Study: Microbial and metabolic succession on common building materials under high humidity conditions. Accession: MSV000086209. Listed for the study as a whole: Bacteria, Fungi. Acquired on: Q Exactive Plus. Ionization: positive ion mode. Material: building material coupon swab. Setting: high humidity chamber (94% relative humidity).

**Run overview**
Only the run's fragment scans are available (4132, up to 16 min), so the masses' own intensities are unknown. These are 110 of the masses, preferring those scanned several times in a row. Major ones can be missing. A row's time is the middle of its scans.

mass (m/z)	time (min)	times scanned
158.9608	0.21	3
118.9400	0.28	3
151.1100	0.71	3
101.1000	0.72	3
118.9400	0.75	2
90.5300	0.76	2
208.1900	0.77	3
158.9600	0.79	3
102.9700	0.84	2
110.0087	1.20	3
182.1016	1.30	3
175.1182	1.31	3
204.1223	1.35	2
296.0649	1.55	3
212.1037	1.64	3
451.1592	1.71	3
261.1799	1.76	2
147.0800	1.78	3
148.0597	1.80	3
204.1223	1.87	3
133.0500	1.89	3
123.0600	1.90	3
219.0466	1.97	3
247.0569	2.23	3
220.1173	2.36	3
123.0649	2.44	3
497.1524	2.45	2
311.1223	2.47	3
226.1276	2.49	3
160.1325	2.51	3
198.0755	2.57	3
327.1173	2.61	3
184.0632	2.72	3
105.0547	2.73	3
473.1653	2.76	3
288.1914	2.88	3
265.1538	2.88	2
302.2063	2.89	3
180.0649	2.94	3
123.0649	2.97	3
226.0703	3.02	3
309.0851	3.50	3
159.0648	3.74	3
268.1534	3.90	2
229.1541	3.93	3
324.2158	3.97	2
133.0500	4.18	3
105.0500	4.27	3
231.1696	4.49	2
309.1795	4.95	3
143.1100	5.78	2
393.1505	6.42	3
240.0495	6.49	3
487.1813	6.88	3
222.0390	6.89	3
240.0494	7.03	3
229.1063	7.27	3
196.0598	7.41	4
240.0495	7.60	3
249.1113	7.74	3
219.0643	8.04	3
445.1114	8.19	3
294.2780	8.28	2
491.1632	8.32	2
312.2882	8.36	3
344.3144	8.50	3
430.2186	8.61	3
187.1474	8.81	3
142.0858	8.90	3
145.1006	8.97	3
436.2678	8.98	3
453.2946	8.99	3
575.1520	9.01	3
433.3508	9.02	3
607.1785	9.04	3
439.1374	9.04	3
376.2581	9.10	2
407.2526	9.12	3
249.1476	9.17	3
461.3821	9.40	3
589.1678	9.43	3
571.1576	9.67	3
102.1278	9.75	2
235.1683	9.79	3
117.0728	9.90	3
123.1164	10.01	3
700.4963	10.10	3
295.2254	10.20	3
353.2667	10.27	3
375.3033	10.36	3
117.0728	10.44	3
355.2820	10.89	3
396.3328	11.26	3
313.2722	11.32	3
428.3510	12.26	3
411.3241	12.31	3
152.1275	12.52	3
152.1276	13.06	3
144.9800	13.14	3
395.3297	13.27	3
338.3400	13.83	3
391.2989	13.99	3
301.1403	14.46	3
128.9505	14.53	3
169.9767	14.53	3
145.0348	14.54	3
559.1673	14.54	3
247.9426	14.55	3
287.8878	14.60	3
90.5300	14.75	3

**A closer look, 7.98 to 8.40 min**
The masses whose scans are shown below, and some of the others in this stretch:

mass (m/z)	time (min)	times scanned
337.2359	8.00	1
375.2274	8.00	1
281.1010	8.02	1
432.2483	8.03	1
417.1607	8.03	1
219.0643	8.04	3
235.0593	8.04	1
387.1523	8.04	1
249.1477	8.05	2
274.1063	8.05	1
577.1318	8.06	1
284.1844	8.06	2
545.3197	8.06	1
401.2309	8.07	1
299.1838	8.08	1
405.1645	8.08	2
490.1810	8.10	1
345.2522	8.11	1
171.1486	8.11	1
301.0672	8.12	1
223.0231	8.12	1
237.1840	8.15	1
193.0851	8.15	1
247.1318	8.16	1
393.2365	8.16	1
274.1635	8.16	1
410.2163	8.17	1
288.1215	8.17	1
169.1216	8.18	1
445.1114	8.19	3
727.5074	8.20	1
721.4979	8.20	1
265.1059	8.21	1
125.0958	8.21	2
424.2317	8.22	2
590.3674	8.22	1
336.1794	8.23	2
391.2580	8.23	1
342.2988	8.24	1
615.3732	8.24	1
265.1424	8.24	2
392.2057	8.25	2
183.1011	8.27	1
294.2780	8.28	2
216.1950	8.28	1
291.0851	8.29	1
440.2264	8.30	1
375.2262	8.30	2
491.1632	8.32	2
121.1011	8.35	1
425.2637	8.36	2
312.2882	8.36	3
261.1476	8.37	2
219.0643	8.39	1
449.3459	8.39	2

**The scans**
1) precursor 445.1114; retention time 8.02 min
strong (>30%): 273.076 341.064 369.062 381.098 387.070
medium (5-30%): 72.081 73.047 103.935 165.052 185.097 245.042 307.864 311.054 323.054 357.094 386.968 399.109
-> Ion C22H21O10+, likely [M+H]+ of C22H20O10; structure open.
Fragment ions:
273.076 = C15H13O5+
311.054 = C17H11O6+
323.054 = C18H11O6+
341.064 = C18H13O7+
369.062 = C19H13O8+ (C3H8O2 lost)
381.098 = C21H17O7+ (CH2O2 + H2O lost)
387.070 = C19H15O9+ (C3H6O lost)
399.109 = C21H19O8+ (CH2O2 lost)

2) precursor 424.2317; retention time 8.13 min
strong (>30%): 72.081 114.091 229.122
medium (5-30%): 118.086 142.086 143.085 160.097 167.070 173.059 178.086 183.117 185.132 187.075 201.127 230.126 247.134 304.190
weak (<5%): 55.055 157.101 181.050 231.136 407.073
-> Ion C22H34NO7+, likely [M+H]+ of C22H33NO7; structure open. Class: Naphthofurans.
Fragment ions:
72.081 = C4H10N+
114.091 = C6H12NO+
118.086 = C5H12NO2+
142.086 = C7H12NO2+
143.085 = C11H11+
160.097 = C7H14NO3+
167.070 = C9H11O3+
173.059 = C11H9O2+
178.086 = C10H12NO2+
183.117 = C14H15+
185.132 = C14H17+
187.075 = C12H11O2+
201.127 = C14H17O+
229.122 = C15H17O2+
247.134 = C15H19O3+
304.190 = C18H26NO3+

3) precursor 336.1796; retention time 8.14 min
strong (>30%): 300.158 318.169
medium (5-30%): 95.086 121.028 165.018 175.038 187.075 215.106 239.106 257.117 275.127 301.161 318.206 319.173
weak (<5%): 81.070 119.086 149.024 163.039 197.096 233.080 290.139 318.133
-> Ion C18H26NO5+, likely [M+H]+ of C18H25NO5; structure open.
Fragment ions:
95.086 = C7H11+
119.086 = C9H11+
121.028 = C7H5O2+
149.024 = C8H5O3+
165.018 = C8H5O4+
175.038 = C10H7O3+
187.075 = C12H11O2+
215.106 = C14H15O2+
239.106 = C16H15O2+
257.117 = C16H17O3+
275.127 = C16H19O4+ (C2H7NO lost)
300.158 = C18H22NO3+ (2 H2O lost)
318.169 = C18H24NO4+ (H2O lost)

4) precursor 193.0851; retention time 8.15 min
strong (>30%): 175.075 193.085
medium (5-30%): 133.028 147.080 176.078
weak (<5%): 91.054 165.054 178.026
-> Ion C11H13O3+, likely [M+H]+ of C11H12O3; structure open.
Fragment ions:
133.028 = C8H5O2+ (C3H8O lost)
147.080 = C10H11O+ (CH2O2 lost)
175.075 = C11H11O2+ (H2O lost)
193.085 = precursor
Ranked candidates for C11H12O3 [M+H]+:
0.13 5-Methylmellein, Cc1ccc(O)c2c1CC(C)OC2=O
0.13 8-methoxy-3-methyl-3,4-dihydro-1H-2-benzopyran-1-one, COc1cccc2c1C(=O)OC(C)C2
0.05 8-hydroxy-3,7-dimethyl-3,4-dihydroisochromen-1-one, Cc1ccc2c(c1O)C(=O)OC(C)C2
0.05 8-hydroxy-3,6-dimethyl-3,4-dihydroisochromen-1-one, Cc1cc(O)c2c(c1)CC(C)OC2=O
0.64 none of these

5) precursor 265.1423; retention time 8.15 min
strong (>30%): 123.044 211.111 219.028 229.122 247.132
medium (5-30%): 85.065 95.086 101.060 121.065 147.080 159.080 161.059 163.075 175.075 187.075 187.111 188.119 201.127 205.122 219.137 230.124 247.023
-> Composition C15H21O4+; not identified further.
Fragment ions:
85.065 = C5H9O+
95.086 = C7H11+
101.060 = C5H9O2+
121.065 = C8H9O+
123.044 = C7H7O2+
147.080 = C10H11O+
159.080 = C11H11O+
161.059 = C10H9O2+
163.075 = C10H11O2+
175.075 = C11H11O2+ (C4H10O2 lost)
187.075 = C12H11O2+
187.111 = C13H15O+ (C2H6O3 lost)
201.127 = C14H17O+ (CH2O2 + H2O lost)
205.122 = C13H17O2+ (C2H4O2 lost)
211.111 = C15H15O+ (3 H2O lost)
219.137 = C14H19O2+ (CH2O2 lost)
229.122 = C15H17O2+ (2 H2O lost)
247.132 = C15H19O3+ (H2O lost)

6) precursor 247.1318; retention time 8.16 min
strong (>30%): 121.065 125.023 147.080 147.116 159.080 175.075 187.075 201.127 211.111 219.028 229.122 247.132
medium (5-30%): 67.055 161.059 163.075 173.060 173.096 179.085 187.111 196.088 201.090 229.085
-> Composition C15H19O3+; not identified further.
Fragment ions:
67.055 = C5H7+
121.065 = C8H9O+
125.023 = C6H5O3+
147.080 = C10H11O+
147.116 = C11H15+
159.080 = C11H11O+ (C4H8O2 lost)
161.059 = C10H9O2+ (C5H10O lost)
163.075 = C10H11O2+ (C5H8O lost)
173.060 = C11H9O2+ (C4H10O lost)
173.096 = C12H13O+ (C3H6O2 lost)
175.075 = C11H11O2+ (C4H8O lost)
179.085 = C14H11+
187.075 = C12H11O2+ (C3H8O lost)
187.111 = C13H15O+ (C2H4O2 lost)
196.088 = C14H12O+•
201.090 = C13H13O2+ (C2H6O lost)
201.127 = C14H17O+ (CH2O2 lost)
211.111 = C15H15O+ (2 H2O lost)
229.122 = C15H17O2+ (H2O lost)
247.132 = precursor

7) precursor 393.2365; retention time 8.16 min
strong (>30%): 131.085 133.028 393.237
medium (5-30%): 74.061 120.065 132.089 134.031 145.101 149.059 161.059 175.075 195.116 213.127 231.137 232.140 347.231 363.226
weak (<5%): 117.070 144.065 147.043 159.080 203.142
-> Ion C21H33N2O5+, likely [M+H]+ of C21H32N2O5; structure open.
Fragment ions:
74.061 = C3H8NO+
117.070 = C9H9+
120.065 = C4H10NO3+
131.085 = C10H11+
133.028 = C8H5O2+
144.065 = C6H10NO3+
145.101 = C11H13+
147.043 = C9H7O2+
149.059 = C9H9O2+
159.080 = C11H11O+
161.059 = C10H9O2+
175.075 = C11H11O2+
195.116 = C15H15+
203.142 = C14H19O+
213.127 = C15H17O+
231.137 = C15H19O2+
347.231 = C20H31N2O3+ (CH2O2 lost)
363.226 = C20H31N2O4+ (CH2O lost)
393.237 = precursor

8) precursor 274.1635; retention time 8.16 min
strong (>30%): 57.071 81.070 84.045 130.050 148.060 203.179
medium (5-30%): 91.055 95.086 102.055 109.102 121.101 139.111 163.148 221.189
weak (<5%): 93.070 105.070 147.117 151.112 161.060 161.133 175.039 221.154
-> Ion C13H24NO5+, likely [M+H]+ of C13H23NO5; structure open. Class: Carboxylic acids and derivatives.
Fragment ions:
57.071 = C4H9+
81.070 = C6H9+
84.045 = C4H6NO+
91.055 = C7H7+
93.070 = C7H9+
95.086 = C7H11+
102.055 = C4H8NO2+
109.102 = C8H13+
121.101 = C9H13+
130.050 = C5H8NO3+
139.111 = C9H15O+
148.060 = C5H10NO4+
163.148 = C12H19+
Ranked candidates for C13H23NO5 [M+H]+:
0.10 Glu-C8:0, CCCCCCCC(=O)NC(CCC(=O)O)C(=O)O
0.90 none of these

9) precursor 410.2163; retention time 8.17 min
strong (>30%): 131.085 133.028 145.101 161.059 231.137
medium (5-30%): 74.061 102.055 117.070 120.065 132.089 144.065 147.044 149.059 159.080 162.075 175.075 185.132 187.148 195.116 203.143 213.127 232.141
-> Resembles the [M+H]+ spectrum of Berkedrimane B (CC(=O)NC(C(=O)OC1CCC(C)(C)C2CC=C3C(=O)OCC3(O)C12C)C(C)C, m/z 408.2381); the precursor differs by +O -CH2. Ion C21H32NO7+, neutral C21H31NO7.
Fragment ions:
74.061 = C3H8NO+
117.070 = C9H9+
120.065 = C4H10NO3+
131.085 = C10H11+
133.028 = C8H5O2+
144.065 = C6H10NO3+
145.101 = C11H13+
147.044 = C9H7O2+
149.059 = C9H9O2+
159.080 = C11H11O+
161.059 = C10H9O2+
162.075 = C6H12NO4+
175.075 = C11H11O2+
185.132 = C14H17+
187.148 = C14H19+
195.116 = C15H15+
203.143 = C14H19O+
213.127 = C15H17O+
231.137 = C15H19O2+

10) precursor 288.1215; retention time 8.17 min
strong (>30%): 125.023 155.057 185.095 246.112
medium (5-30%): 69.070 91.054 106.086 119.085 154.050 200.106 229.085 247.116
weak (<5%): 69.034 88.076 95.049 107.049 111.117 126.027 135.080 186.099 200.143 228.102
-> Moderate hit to Pyrophen, COc1cc(C(Cc2ccccc2)NC(C)=O)oc(=O)c1; C16H17NO4 as [M+H]+. The formula is firmer than the structure. Class: Phenylpropanoids and polyketides > Kavalactones.
Fragment ions:
91.054 = C7H7+
125.023 = C6H5O3+
154.050 = C7H8NO3+
155.057 = C7H9NO3+•
185.095 = C13H13O+
200.106 = C13H14NO+ (C3H4O3 lost)
229.085 = C14H13O3+ (C2H5NO lost)
246.112 = C14H16NO3+ (C2H2O lost)

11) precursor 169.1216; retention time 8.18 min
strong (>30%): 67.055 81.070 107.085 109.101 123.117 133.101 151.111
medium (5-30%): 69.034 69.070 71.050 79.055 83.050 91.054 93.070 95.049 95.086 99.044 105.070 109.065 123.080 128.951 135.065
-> Composition C10H17O2+; not identified further.
Fragment ions:
67.055 = C5H7+
69.034 = C4H5O+
69.070 = C5H9+
71.050 = C4H7O+ (C6H10O lost)
79.055 = C6H7+ (C4H10O2 lost)
81.070 = C6H9+ (C4H8O2 lost)
83.050 = C5H7O+ (C5H10O lost)
91.054 = C7H7+
93.070 = C7H9+ (C3H8O2 lost)
95.049 = C6H7O+ (C4H10O lost)
95.086 = C7H11+ (C3H6O2 lost)
99.044 = C5H7O2+ (C5H10 lost)
105.070 = C8H9+
107.085 = C8H11+ (C2H6O2 lost)
109.065 = C7H9O+ (C3H8O lost)
109.101 = C8H13+ (C2H4O2 lost)
123.080 = C8H11O+ (C2H6O lost)
123.117 = C9H15+ (CH2O2 lost)
133.101 = C10H13+ (2 H2O lost)
151.111 = C10H15O+ (H2O lost)

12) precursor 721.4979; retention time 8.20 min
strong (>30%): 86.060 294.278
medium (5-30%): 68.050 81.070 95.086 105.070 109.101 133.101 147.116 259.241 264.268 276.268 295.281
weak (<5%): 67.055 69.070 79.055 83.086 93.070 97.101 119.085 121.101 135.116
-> Candidate ion formulas, none certain: C40H69N2O9+, score 0.16. Fragments with one fitting formula: 147.116 C11H15+, 133.101 C10H13+, 109.101 C8H13+, 105.070 C8H9+, 95.086 C7H11+, 86.060 C4H8NO+, 81.070 C6H9+, 68.050 C4H6N+.

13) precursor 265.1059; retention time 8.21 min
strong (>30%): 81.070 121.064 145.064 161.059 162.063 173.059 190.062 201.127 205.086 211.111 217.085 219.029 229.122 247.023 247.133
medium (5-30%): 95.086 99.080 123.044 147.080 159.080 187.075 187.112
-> Ion C14H17O5+, likely [M+H]+ of C14H16O5; structure open.
Fragment ions:
81.070 = C6H9+
95.086 = C7H11+
99.080 = C6H11O+
121.064 = C8H9O+
123.044 = C7H7O2+
145.064 = C10H9O+
147.080 = C10H11O+
159.080 = C11H11O+
161.059 = C10H9O2+
173.059 = C11H9O2+ (C3H8O3 lost)
187.075 = C12H11O2+ (C2H6O3 lost)
187.112 = C13H15O+ (CH2O4 lost)
190.062 = C11H10O3+•
205.086 = C12H13O3+ (C2H4O2 lost)
217.085 = C13H13O3+ (CH4O2 lost)

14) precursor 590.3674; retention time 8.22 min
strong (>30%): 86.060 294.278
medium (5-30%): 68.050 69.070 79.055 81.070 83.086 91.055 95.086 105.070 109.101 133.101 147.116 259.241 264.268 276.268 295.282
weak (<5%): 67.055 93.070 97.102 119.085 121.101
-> Candidate ion formulas, none certain: C33H52NO8+, score 0.74. Assuming C33H52NO8+: fragment formulas: 294.278 C19H36NO+, 276.268 C19H34N+, 264.268 C18H34N+, 259.241 C19H31+, 147.116 C11H15+, 133.101 C10H13+, 119.085 C9H11+, 109.101 C8H13+, 105.070 C8H9+, 95.086 C7H11+, 93.070 C7H9+, 91.055 C7H7+, 83.086 C6H11+, 81.070 C6H9+, 79.055 C6H7+, 69.070 C5H9+, 67.055 C5H7+.

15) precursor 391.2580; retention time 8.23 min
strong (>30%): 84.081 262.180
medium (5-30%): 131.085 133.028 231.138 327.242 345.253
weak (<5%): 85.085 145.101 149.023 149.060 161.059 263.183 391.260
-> Composition C22H35N2O4+; not identified further.
Fragment ions:
84.081 = C5H10N+
131.085 = C10H11+
133.028 = C8H5O2+
149.023 = C8H5O3+
231.138 = C15H19O2+
262.180 = C16H24NO2+
327.242 = C21H31N2O+ (CH2O2 + H2O lost)
345.253 = C21H33N2O2+ (CH2O2 lost)
391.260 = precursor

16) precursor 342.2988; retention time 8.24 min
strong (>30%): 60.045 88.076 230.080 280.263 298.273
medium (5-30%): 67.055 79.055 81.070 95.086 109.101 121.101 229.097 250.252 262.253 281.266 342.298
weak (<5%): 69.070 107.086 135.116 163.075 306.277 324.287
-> Tentative composition C20H40NO3+.
Fragment ions:
60.045 = C2H6NO+
67.055 = C5H7+
69.070 = C5H9+
79.055 = C6H7+
81.070 = C6H9+
88.076 = C4H10NO+
95.086 = C7H11+
107.086 = C8H11+
109.101 = C8H13+
121.101 = C9H13+
135.116 = C10H15+
250.252 = C17H32N+ (C3H8O3 lost)
262.253 = C18H32N+
280.263 = C18H34NO+ (C2H6O2 lost)
298.273 = C18H36NO2+ (C2H4O lost)
342.298 = precursor

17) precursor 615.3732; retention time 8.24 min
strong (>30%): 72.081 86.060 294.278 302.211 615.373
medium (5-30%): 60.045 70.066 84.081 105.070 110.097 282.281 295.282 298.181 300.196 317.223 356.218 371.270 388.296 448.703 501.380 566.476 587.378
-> Neutral losses: CO to 587.378. Fragments with one fitting formula: 110.097 C7H12N+, 105.070 C8H9+, 86.060 C4H8NO+, 84.081 C5H10N+, 72.081 C4H10N+, 70.066 C4H8N+, 60.045 C2H6NO+. Commonly read as 70.066 (proline immonium), though other structures fit.

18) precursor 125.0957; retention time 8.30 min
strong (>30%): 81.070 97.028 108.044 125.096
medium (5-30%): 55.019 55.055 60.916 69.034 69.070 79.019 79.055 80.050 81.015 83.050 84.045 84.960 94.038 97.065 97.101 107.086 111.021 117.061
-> Composition C8H13O+; not identified further. This scan alone may not settle the call.

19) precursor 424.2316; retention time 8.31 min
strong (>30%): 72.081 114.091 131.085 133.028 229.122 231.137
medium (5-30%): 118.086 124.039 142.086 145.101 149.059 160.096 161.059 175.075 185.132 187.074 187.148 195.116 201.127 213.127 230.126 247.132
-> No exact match. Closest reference: Berkedrimane B, CC(=O)NC(C(=O)OC1CCC(C)(C)C2CC=C3C(=O)OCC3(O)C12C)C(C)C ([M+H-H2O]+ 390.2275), shifted by +34.0055 (+H2O2). Ion formula C22H34NO7+. The formula is firmer than the structure.
Fragment ions:
72.081 = C4H10N+
114.091 = C6H12NO+
118.086 = C5H12NO2+
131.085 = C10H11+
133.028 = C8H5O2+
142.086 = C7H12NO2+
145.101 = C11H13+
149.059 = C9H9O2+
160.096 = C7H14NO3+
161.059 = C10H9O2+
175.075 = C11H11O2+
185.132 = C14H17+
187.148 = C14H19+
195.116 = C15H15+
213.127 = C15H17O+
229.122 = C15H17O2+
231.137 = C15H19O2+
247.132 = C15H19O3+

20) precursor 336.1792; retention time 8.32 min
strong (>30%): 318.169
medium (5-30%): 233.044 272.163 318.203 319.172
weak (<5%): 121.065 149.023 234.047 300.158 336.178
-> Tentative composition C18H26NO5+.
Fragment ions:
272.163 = C17H22NO2+ (CH2O2 + H2O lost)
300.158 = C18H22NO3+ (2 H2O lost)
318.169 = C18H24NO4+ (H2O lost)
336.178 = precursor
Ranked candidates for C18H25NO5 [M+H]+:
0.13 CC1CC(C2CCC34OC(CCC35CC(C)C(=O)O5)CN24)OC1=O
0.87 none of these

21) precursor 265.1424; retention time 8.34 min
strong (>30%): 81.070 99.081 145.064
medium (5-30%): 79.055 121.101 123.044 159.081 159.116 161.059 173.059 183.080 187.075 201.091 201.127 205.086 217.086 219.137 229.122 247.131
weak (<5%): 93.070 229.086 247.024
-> Composition C15H21O4+; not identified further.
Fragment ions:
79.055 = C6H7+
81.070 = C6H9+
93.070 = C7H9+
99.081 = C6H11O+
121.101 = C9H13+
123.044 = C7H7O2+
145.064 = C10H9O+
159.081 = C11H11O+
159.116 = C12H15+
161.059 = C10H9O2+
183.080 = C13H11O+
187.075 = C12H11O2+
201.091 = C13H13O2+
201.127 = C14H17O+ (CH2O2 + H2O lost)
205.086 = C12H13O3+ (C3H8O lost)
217.086 = C13H13O3+
219.137 = C14H19O2+ (CH2O2 lost)
229.122 = C15H17O2+ (2 H2O lost)

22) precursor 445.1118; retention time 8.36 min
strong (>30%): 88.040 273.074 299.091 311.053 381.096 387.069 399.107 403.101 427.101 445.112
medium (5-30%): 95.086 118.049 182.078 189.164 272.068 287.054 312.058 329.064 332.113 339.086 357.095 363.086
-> Ion C22H21O10+, likely [M+H]+ of C22H20O10; structure open.
Fragment ions:
95.086 = C7H11+
272.068 = C15H12O5+•
273.074 = C15H13O5+
287.054 = C15H11O6+
299.091 = C17H15O5+
311.053 = C17H11O6+
329.064 = C17H13O7+
339.086 = C19H15O6+
357.095 = C19H17O7+ (C3H4O3 lost)
363.086 = C21H15O6+
381.096 = C21H17O7+ (CH2O2 + H2O lost)
399.107 = C21H19O8+ (CH2O2 lost)
403.101 = C20H19O9+ (C2H2O lost)
427.101 = C22H19O9+ (H2O lost)
445.112 = precursor

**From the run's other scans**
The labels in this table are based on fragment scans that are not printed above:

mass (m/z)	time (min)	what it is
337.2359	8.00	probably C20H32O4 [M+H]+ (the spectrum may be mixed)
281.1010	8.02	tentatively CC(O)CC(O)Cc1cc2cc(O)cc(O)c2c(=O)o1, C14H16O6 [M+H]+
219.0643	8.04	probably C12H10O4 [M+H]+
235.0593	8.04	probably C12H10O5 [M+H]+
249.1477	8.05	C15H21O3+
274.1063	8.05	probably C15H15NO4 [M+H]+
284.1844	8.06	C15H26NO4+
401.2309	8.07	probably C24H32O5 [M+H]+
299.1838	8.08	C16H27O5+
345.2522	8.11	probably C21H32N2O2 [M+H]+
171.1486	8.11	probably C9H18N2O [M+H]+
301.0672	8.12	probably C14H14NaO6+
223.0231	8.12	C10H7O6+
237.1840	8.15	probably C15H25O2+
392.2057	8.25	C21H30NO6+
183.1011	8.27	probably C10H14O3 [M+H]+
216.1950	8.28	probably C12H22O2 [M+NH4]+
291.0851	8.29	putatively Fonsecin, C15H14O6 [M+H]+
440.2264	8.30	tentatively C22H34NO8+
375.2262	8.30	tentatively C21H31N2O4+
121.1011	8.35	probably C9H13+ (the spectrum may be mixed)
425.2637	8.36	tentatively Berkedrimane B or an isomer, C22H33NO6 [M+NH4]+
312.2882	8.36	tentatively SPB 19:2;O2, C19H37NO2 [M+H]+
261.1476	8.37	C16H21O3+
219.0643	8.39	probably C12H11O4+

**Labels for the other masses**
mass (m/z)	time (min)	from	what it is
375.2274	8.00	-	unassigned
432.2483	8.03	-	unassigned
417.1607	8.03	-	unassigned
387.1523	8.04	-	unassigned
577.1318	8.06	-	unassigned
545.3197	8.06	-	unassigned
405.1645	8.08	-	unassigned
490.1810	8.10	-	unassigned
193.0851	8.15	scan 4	probably C11H12O3 [M+H]+
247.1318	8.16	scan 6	C15H19O3+
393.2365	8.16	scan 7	probably C21H32N2O5 [M+H]+
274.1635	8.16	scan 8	probably C13H23NO5 [M+H]+
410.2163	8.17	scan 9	probably C21H31NO7 [M+H]+
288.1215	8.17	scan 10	tentatively Pyrophen or an isomer, C16H17NO4 [M+H]+
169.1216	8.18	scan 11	C10H17O2+
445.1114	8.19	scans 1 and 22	probably C22H20O10 [M+H]+
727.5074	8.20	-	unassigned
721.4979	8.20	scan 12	unassigned
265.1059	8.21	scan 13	probably C14H16O5 [M+H]+
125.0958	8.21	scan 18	probably C8H13O+
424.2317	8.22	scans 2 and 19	probably C22H33NO7 [M+H]+
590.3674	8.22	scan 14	unassigned
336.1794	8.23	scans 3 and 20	probably C18H25NO5 [M+H]+
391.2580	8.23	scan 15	C22H35N2O4+
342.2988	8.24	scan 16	tentatively C20H40NO3+
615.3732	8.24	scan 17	unassigned
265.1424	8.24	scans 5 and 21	C15H21O4+
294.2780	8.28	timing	probably [M+H-H2O]+ of the molecule that gives 312.2882 (tentatively SPB 19:2;O2)
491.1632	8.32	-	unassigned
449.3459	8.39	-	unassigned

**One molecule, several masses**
- At 8.36 min, 2 masses probably come from one molecule, tentatively SPB 19:2;O2 (C19H37NO2): 312.2882 [M+H]+ and 294.2780 [M+H-H2O]+.